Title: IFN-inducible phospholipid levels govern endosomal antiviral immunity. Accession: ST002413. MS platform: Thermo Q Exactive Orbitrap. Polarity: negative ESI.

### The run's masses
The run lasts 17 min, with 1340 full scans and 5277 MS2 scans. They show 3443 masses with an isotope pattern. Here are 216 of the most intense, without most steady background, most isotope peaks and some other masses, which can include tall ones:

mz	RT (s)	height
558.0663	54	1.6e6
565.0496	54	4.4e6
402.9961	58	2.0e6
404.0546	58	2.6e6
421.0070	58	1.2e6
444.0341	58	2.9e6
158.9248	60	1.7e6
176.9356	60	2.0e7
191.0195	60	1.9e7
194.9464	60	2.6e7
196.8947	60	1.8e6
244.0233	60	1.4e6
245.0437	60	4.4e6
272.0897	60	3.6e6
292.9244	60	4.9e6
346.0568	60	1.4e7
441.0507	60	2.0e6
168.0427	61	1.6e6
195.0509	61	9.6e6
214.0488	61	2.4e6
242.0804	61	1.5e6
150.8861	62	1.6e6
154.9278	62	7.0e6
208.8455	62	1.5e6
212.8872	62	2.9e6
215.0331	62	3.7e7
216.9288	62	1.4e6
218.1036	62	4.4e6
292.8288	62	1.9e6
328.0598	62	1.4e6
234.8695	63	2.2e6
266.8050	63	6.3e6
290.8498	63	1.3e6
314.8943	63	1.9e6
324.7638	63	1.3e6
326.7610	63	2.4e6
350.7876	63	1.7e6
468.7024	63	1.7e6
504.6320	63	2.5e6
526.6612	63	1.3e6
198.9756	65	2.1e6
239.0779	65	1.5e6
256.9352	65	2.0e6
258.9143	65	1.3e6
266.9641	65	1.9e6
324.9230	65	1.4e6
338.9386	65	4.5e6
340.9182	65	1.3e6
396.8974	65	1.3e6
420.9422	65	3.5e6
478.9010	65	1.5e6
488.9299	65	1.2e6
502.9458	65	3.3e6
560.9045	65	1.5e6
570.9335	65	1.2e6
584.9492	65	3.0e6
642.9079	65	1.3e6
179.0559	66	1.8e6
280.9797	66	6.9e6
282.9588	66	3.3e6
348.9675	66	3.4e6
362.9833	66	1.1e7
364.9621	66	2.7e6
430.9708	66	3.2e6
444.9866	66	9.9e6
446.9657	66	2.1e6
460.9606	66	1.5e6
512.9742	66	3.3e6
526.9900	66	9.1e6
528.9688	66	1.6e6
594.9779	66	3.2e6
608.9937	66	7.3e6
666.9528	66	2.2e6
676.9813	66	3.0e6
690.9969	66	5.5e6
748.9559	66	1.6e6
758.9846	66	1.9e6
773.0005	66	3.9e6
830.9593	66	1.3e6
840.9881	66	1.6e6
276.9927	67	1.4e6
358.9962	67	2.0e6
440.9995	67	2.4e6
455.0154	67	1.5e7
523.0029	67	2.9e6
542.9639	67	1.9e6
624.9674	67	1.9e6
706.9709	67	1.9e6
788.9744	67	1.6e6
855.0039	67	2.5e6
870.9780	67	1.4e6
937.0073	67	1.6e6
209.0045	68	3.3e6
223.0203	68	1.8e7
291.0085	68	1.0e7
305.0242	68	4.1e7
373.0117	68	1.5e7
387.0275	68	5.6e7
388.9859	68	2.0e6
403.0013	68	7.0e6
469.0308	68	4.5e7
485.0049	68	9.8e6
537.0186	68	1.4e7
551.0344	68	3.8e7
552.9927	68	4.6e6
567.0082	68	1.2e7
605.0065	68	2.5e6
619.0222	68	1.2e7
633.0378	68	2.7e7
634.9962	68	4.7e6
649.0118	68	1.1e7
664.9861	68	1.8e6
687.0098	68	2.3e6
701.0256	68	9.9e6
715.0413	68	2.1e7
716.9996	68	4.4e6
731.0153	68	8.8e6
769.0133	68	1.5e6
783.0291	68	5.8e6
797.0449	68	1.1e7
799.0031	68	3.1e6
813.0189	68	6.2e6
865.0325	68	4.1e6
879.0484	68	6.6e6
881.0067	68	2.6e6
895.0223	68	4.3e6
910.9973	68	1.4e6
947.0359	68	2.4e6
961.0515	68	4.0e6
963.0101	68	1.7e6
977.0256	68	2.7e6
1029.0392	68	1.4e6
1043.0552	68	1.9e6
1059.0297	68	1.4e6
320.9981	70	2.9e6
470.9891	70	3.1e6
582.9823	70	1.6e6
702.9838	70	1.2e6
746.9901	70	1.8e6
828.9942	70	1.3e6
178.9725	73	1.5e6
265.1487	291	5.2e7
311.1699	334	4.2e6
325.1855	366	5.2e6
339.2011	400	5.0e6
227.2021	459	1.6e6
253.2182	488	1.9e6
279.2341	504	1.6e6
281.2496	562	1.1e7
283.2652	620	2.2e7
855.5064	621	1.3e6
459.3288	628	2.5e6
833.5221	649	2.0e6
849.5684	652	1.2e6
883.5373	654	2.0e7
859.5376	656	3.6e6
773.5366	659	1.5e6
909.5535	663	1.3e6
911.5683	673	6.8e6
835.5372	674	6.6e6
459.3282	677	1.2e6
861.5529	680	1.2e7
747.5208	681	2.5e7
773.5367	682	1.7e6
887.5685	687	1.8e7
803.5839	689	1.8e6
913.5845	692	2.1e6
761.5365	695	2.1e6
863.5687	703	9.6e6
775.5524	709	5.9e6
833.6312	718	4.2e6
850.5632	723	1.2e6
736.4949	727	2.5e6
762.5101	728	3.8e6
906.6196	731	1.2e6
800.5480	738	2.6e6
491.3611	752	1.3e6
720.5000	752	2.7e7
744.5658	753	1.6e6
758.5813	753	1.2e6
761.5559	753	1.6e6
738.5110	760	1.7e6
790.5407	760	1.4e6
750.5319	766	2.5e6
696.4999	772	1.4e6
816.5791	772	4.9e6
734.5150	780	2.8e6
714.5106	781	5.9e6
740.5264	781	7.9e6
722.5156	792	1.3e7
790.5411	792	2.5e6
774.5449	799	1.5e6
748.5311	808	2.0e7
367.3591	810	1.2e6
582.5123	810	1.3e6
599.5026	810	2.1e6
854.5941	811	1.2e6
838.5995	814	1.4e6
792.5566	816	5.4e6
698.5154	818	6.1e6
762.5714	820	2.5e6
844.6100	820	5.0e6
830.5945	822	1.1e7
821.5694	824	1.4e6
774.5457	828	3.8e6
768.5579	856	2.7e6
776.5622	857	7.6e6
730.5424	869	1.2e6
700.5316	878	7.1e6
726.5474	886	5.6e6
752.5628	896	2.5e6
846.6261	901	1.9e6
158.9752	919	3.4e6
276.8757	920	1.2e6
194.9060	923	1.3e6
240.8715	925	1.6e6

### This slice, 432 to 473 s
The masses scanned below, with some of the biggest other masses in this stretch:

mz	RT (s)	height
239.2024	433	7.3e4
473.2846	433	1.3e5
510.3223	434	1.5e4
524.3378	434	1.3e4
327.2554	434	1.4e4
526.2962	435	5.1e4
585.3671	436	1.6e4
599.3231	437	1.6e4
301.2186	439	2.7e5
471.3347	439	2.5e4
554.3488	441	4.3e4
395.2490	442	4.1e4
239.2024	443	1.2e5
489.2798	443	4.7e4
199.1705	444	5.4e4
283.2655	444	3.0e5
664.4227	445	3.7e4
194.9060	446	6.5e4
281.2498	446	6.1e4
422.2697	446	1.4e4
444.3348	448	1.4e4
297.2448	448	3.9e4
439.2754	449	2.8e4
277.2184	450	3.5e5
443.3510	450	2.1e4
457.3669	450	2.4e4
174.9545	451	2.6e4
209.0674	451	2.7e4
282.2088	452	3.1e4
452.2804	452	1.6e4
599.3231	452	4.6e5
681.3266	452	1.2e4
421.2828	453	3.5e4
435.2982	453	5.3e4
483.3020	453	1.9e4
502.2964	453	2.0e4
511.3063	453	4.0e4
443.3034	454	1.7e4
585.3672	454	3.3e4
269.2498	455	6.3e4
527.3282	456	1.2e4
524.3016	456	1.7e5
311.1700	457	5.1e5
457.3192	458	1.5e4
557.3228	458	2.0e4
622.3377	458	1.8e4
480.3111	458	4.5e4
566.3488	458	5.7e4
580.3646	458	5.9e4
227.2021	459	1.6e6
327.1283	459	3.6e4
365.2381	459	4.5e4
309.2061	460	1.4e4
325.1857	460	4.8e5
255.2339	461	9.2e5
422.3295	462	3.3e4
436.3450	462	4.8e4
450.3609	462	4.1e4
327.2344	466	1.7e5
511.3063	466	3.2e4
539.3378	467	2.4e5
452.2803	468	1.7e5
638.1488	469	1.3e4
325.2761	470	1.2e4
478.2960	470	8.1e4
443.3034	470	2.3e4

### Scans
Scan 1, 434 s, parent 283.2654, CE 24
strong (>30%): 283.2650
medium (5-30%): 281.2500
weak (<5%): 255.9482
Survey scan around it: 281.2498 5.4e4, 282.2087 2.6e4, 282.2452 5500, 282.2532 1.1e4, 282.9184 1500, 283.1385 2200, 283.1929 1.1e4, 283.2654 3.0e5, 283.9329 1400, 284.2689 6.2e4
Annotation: The ion is C18H35O2-. This scan alone may not settle the call.

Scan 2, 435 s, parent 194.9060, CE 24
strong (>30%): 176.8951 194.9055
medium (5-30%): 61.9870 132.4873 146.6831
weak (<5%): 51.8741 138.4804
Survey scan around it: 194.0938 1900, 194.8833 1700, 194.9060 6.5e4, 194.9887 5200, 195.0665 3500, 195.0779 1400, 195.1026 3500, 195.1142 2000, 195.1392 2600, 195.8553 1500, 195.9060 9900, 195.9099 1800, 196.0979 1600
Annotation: Likely inorganic or metal-containing ion. This scan alone may not settle the call.

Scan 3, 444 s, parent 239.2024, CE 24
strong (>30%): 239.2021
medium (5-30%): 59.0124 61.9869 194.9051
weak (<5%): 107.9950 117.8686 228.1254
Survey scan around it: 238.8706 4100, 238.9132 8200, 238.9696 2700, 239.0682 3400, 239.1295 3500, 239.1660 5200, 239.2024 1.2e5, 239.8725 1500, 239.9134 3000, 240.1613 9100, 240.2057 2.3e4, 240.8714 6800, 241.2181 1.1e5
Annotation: Ion formula probably C15H27O2-. Possibly formed in the source.

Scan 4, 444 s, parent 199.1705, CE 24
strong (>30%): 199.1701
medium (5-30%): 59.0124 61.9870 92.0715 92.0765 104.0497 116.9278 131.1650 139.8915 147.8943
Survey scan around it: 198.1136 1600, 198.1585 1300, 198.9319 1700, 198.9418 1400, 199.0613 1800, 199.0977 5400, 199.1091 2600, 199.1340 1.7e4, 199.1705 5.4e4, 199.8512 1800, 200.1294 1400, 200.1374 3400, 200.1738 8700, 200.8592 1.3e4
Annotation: Ion formula probably C12H23O2-. This scan alone may not settle the call.

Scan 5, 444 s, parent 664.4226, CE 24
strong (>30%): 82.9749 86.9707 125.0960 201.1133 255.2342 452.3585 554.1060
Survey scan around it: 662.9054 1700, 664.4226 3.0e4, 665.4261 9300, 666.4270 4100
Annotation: Tentatively the lipid PC 25:1;O2 (C33H64NO10P, [M-H]-). This scan alone may not settle the call.
Annotated peaks: 201.1133: C10H17O4-; 255.2342: C16H31O2-

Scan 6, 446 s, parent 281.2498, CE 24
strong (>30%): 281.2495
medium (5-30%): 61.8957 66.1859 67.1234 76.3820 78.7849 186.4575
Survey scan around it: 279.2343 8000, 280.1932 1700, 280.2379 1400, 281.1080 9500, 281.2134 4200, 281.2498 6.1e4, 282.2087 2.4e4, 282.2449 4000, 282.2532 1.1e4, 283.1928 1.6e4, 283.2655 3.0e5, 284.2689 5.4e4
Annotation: Ion formula probably C18H33O2-. This scan alone may not settle the call.

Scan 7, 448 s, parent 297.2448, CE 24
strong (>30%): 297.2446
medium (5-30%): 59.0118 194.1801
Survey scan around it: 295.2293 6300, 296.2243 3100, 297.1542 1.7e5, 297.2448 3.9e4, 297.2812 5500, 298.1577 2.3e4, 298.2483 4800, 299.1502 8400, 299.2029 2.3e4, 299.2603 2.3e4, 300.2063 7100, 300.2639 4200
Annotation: Ion formula probably C18H33O3-. This scan alone may not settle the call. The spectrum may be mixed.

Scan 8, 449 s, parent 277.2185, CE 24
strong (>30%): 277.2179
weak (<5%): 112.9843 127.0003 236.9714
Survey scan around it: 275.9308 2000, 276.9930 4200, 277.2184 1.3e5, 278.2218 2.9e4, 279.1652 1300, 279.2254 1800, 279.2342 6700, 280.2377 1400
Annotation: Ion formula probably C18H29O2-.

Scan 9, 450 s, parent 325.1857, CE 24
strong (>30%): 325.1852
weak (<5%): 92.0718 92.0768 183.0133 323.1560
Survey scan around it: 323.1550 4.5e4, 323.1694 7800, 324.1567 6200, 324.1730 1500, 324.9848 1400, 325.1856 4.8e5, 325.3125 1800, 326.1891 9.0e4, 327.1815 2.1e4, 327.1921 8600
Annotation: Likely formula C18H30O3S ([M-H]-, ion C18H29O3S-).

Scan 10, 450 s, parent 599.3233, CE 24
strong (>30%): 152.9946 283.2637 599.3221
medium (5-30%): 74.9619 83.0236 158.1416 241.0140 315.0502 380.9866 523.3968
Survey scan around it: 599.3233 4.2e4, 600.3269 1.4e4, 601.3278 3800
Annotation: The ion is C27H52O12P-. This scan alone may not settle the call.

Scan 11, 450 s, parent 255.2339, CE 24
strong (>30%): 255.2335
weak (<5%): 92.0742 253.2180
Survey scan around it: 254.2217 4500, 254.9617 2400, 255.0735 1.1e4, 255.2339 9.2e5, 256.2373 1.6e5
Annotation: Ion formula probably C16H31O2-. Possibly formed in the source.

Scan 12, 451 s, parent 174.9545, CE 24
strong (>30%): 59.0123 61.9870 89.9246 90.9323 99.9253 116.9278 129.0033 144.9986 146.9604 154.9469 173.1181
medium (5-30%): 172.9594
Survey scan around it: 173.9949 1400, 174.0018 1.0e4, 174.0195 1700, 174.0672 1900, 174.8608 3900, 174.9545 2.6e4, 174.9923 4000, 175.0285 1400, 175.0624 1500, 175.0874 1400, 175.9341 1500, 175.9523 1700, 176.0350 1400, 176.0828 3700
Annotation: Likely inorganic or metal-containing ion.

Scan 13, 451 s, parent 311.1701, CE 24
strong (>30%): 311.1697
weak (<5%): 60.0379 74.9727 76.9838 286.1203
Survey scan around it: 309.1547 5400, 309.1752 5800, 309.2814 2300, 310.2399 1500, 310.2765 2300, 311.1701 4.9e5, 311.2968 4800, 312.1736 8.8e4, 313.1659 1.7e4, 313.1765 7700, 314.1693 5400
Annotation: Ion formula probably C17H27O3S-. This scan alone may not settle the call.

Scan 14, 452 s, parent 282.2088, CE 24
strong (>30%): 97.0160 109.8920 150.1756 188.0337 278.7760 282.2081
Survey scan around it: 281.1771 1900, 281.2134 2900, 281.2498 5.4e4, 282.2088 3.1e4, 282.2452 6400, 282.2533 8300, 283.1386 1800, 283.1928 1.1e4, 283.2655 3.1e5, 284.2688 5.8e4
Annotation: Ion formula probably C16H28NO3-. This scan alone may not settle the call.

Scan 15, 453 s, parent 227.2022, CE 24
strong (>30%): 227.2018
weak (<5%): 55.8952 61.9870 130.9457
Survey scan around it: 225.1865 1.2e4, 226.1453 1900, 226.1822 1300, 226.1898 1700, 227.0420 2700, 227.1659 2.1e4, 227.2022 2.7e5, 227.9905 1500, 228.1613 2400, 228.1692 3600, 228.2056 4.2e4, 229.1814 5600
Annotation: Ion formula probably C14H27O2-.

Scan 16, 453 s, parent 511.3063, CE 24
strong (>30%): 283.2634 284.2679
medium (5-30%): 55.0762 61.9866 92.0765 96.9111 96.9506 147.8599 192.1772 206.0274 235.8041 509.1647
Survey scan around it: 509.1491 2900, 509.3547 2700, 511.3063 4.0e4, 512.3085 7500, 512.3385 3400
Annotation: Ion formula probably C24H48O9P-.

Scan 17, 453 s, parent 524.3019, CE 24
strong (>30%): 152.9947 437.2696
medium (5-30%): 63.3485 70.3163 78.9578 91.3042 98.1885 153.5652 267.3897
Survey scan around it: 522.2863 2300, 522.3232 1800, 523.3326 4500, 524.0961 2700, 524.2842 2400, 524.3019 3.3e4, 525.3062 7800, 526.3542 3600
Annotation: The ion is C24H47NO9P-. This scan alone may not settle the call.

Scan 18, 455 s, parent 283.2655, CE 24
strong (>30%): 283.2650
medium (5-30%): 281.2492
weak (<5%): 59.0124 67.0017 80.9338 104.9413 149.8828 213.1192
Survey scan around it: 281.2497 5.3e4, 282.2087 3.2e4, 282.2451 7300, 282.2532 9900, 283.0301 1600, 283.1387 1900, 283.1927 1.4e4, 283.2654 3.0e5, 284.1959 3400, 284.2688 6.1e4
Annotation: Ion formula probably C18H35O2-.

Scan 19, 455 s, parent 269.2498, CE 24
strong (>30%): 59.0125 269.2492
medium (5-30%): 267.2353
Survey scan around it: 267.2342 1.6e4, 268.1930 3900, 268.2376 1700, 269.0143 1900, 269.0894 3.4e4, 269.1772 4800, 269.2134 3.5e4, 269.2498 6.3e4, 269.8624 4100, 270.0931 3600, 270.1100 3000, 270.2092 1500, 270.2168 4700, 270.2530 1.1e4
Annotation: The ion is C17H33O2-. This scan alone may not settle the call. The spectrum may be mixed.

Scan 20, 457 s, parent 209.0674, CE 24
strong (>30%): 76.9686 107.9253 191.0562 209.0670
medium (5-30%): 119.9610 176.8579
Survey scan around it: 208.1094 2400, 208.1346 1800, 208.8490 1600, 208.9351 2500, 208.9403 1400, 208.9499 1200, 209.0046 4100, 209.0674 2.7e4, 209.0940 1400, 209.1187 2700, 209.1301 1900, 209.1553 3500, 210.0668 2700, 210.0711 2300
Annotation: Likely inorganic or metal-containing ion. This scan alone may not settle the call.

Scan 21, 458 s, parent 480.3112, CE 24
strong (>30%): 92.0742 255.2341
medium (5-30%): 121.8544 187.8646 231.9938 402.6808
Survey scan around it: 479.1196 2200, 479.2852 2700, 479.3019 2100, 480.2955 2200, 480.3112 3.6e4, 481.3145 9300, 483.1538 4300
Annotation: Ion formula probably C23H47NO7P-.

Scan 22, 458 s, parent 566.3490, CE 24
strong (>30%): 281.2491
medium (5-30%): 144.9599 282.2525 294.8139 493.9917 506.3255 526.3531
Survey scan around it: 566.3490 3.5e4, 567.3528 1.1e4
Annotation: LPC 18:1, C26H52NO7P, [M+HCOO]-; lysophosphatidylcholine by its class-specific fragments.
Annotated peaks: 281.2491: C18H33O2-; 506.3255: C25H49NO7P- loss of C2H4O2

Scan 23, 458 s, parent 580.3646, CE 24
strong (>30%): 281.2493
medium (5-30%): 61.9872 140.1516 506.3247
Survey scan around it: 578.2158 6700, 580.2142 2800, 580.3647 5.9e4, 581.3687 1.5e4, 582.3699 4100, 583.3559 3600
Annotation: The ion is C28H55NO9P-. Class: Glycerophospholipids.
Annotated peaks: 281.2493: C18H33O2-

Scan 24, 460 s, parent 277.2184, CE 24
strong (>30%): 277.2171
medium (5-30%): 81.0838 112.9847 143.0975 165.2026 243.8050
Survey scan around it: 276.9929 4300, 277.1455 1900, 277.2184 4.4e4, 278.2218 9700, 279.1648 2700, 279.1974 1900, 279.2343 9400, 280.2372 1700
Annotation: Ion formula probably C18H29O2-.

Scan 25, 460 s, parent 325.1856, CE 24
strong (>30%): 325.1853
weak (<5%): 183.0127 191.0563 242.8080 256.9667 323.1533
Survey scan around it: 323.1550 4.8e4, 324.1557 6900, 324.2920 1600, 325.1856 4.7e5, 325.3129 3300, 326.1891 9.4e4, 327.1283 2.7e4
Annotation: Ion formula probably C18H29O3S-. This scan alone may not settle the call.

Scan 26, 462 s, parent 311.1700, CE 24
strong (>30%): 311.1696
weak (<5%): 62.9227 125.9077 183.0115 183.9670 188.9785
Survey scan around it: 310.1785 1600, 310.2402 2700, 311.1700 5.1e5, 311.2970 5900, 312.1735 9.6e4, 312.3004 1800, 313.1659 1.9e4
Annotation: Ion formula probably C17H27O3S-. This scan alone may not settle the call.

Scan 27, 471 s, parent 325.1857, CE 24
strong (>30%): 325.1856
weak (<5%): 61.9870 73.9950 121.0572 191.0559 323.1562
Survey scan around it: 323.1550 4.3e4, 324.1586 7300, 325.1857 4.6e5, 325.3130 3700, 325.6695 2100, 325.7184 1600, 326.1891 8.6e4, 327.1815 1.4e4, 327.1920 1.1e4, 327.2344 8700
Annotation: Ion formula probably C18H29O3S-. This scan alone may not settle the call.

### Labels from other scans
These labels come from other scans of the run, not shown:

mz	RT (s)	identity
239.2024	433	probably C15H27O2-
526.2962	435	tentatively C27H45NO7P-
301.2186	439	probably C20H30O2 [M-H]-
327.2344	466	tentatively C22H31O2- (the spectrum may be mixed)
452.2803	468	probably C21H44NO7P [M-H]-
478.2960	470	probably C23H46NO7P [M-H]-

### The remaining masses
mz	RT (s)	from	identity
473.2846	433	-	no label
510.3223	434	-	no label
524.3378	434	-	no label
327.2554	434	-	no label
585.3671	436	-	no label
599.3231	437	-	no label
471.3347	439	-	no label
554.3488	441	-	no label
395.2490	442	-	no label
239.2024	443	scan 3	tentatively C15H27O2-
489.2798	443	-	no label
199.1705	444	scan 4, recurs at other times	tentatively C12H23O2- (perhaps background, or a peak's tail)
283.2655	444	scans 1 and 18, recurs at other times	probably C18H35O2- (perhaps background, or a peak's tail)
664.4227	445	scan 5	tentatively PC 25:1;O2, C33H64NO10P [M-H]-
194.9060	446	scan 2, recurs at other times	probably an inorganic or metal-containing ion (perhaps background, or a peak's tail)
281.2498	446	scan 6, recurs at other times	tentatively C18H33O2- (perhaps background, or a peak's tail)
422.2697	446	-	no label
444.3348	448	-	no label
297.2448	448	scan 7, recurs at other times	tentatively C18H33O3- (the spectrum may be mixed) (perhaps background, or a peak's tail)
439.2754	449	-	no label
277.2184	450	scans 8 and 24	tentatively C18H29O2-
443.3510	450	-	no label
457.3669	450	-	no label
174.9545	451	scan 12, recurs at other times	probably an inorganic or metal-containing ion (perhaps background, or a peak's tail)
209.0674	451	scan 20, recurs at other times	probably an inorganic or metal-containing ion (perhaps background, or a peak's tail)
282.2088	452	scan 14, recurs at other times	tentatively C16H28NO3- (perhaps background, or a peak's tail)
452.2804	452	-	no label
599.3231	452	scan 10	probably C27H52O12P-
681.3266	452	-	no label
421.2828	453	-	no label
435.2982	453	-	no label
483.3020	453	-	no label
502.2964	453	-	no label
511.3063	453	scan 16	tentatively C24H48O9P-
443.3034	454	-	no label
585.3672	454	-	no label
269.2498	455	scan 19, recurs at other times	probably C17H33O2- (the spectrum may be mixed) (perhaps background, or a peak's tail)
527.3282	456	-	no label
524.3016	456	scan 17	probably C24H47NO9P-
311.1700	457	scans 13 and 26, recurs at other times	tentatively C17H27O3S- (perhaps background, or a peak's tail)
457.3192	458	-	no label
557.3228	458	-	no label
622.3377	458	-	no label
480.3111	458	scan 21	tentatively C23H47NO7P-
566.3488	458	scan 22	LPC 18:1, C26H52NO7P [M+HCOO]-
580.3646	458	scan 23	C28H55NO9P-
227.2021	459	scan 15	tentatively C14H27O2-
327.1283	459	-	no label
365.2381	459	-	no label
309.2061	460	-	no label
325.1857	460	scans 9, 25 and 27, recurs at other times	probably C18H30O3S [M-H]- (perhaps background, or a peak's tail)
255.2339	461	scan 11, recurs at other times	tentatively C16H31O2- (perhaps background, or a peak's tail)
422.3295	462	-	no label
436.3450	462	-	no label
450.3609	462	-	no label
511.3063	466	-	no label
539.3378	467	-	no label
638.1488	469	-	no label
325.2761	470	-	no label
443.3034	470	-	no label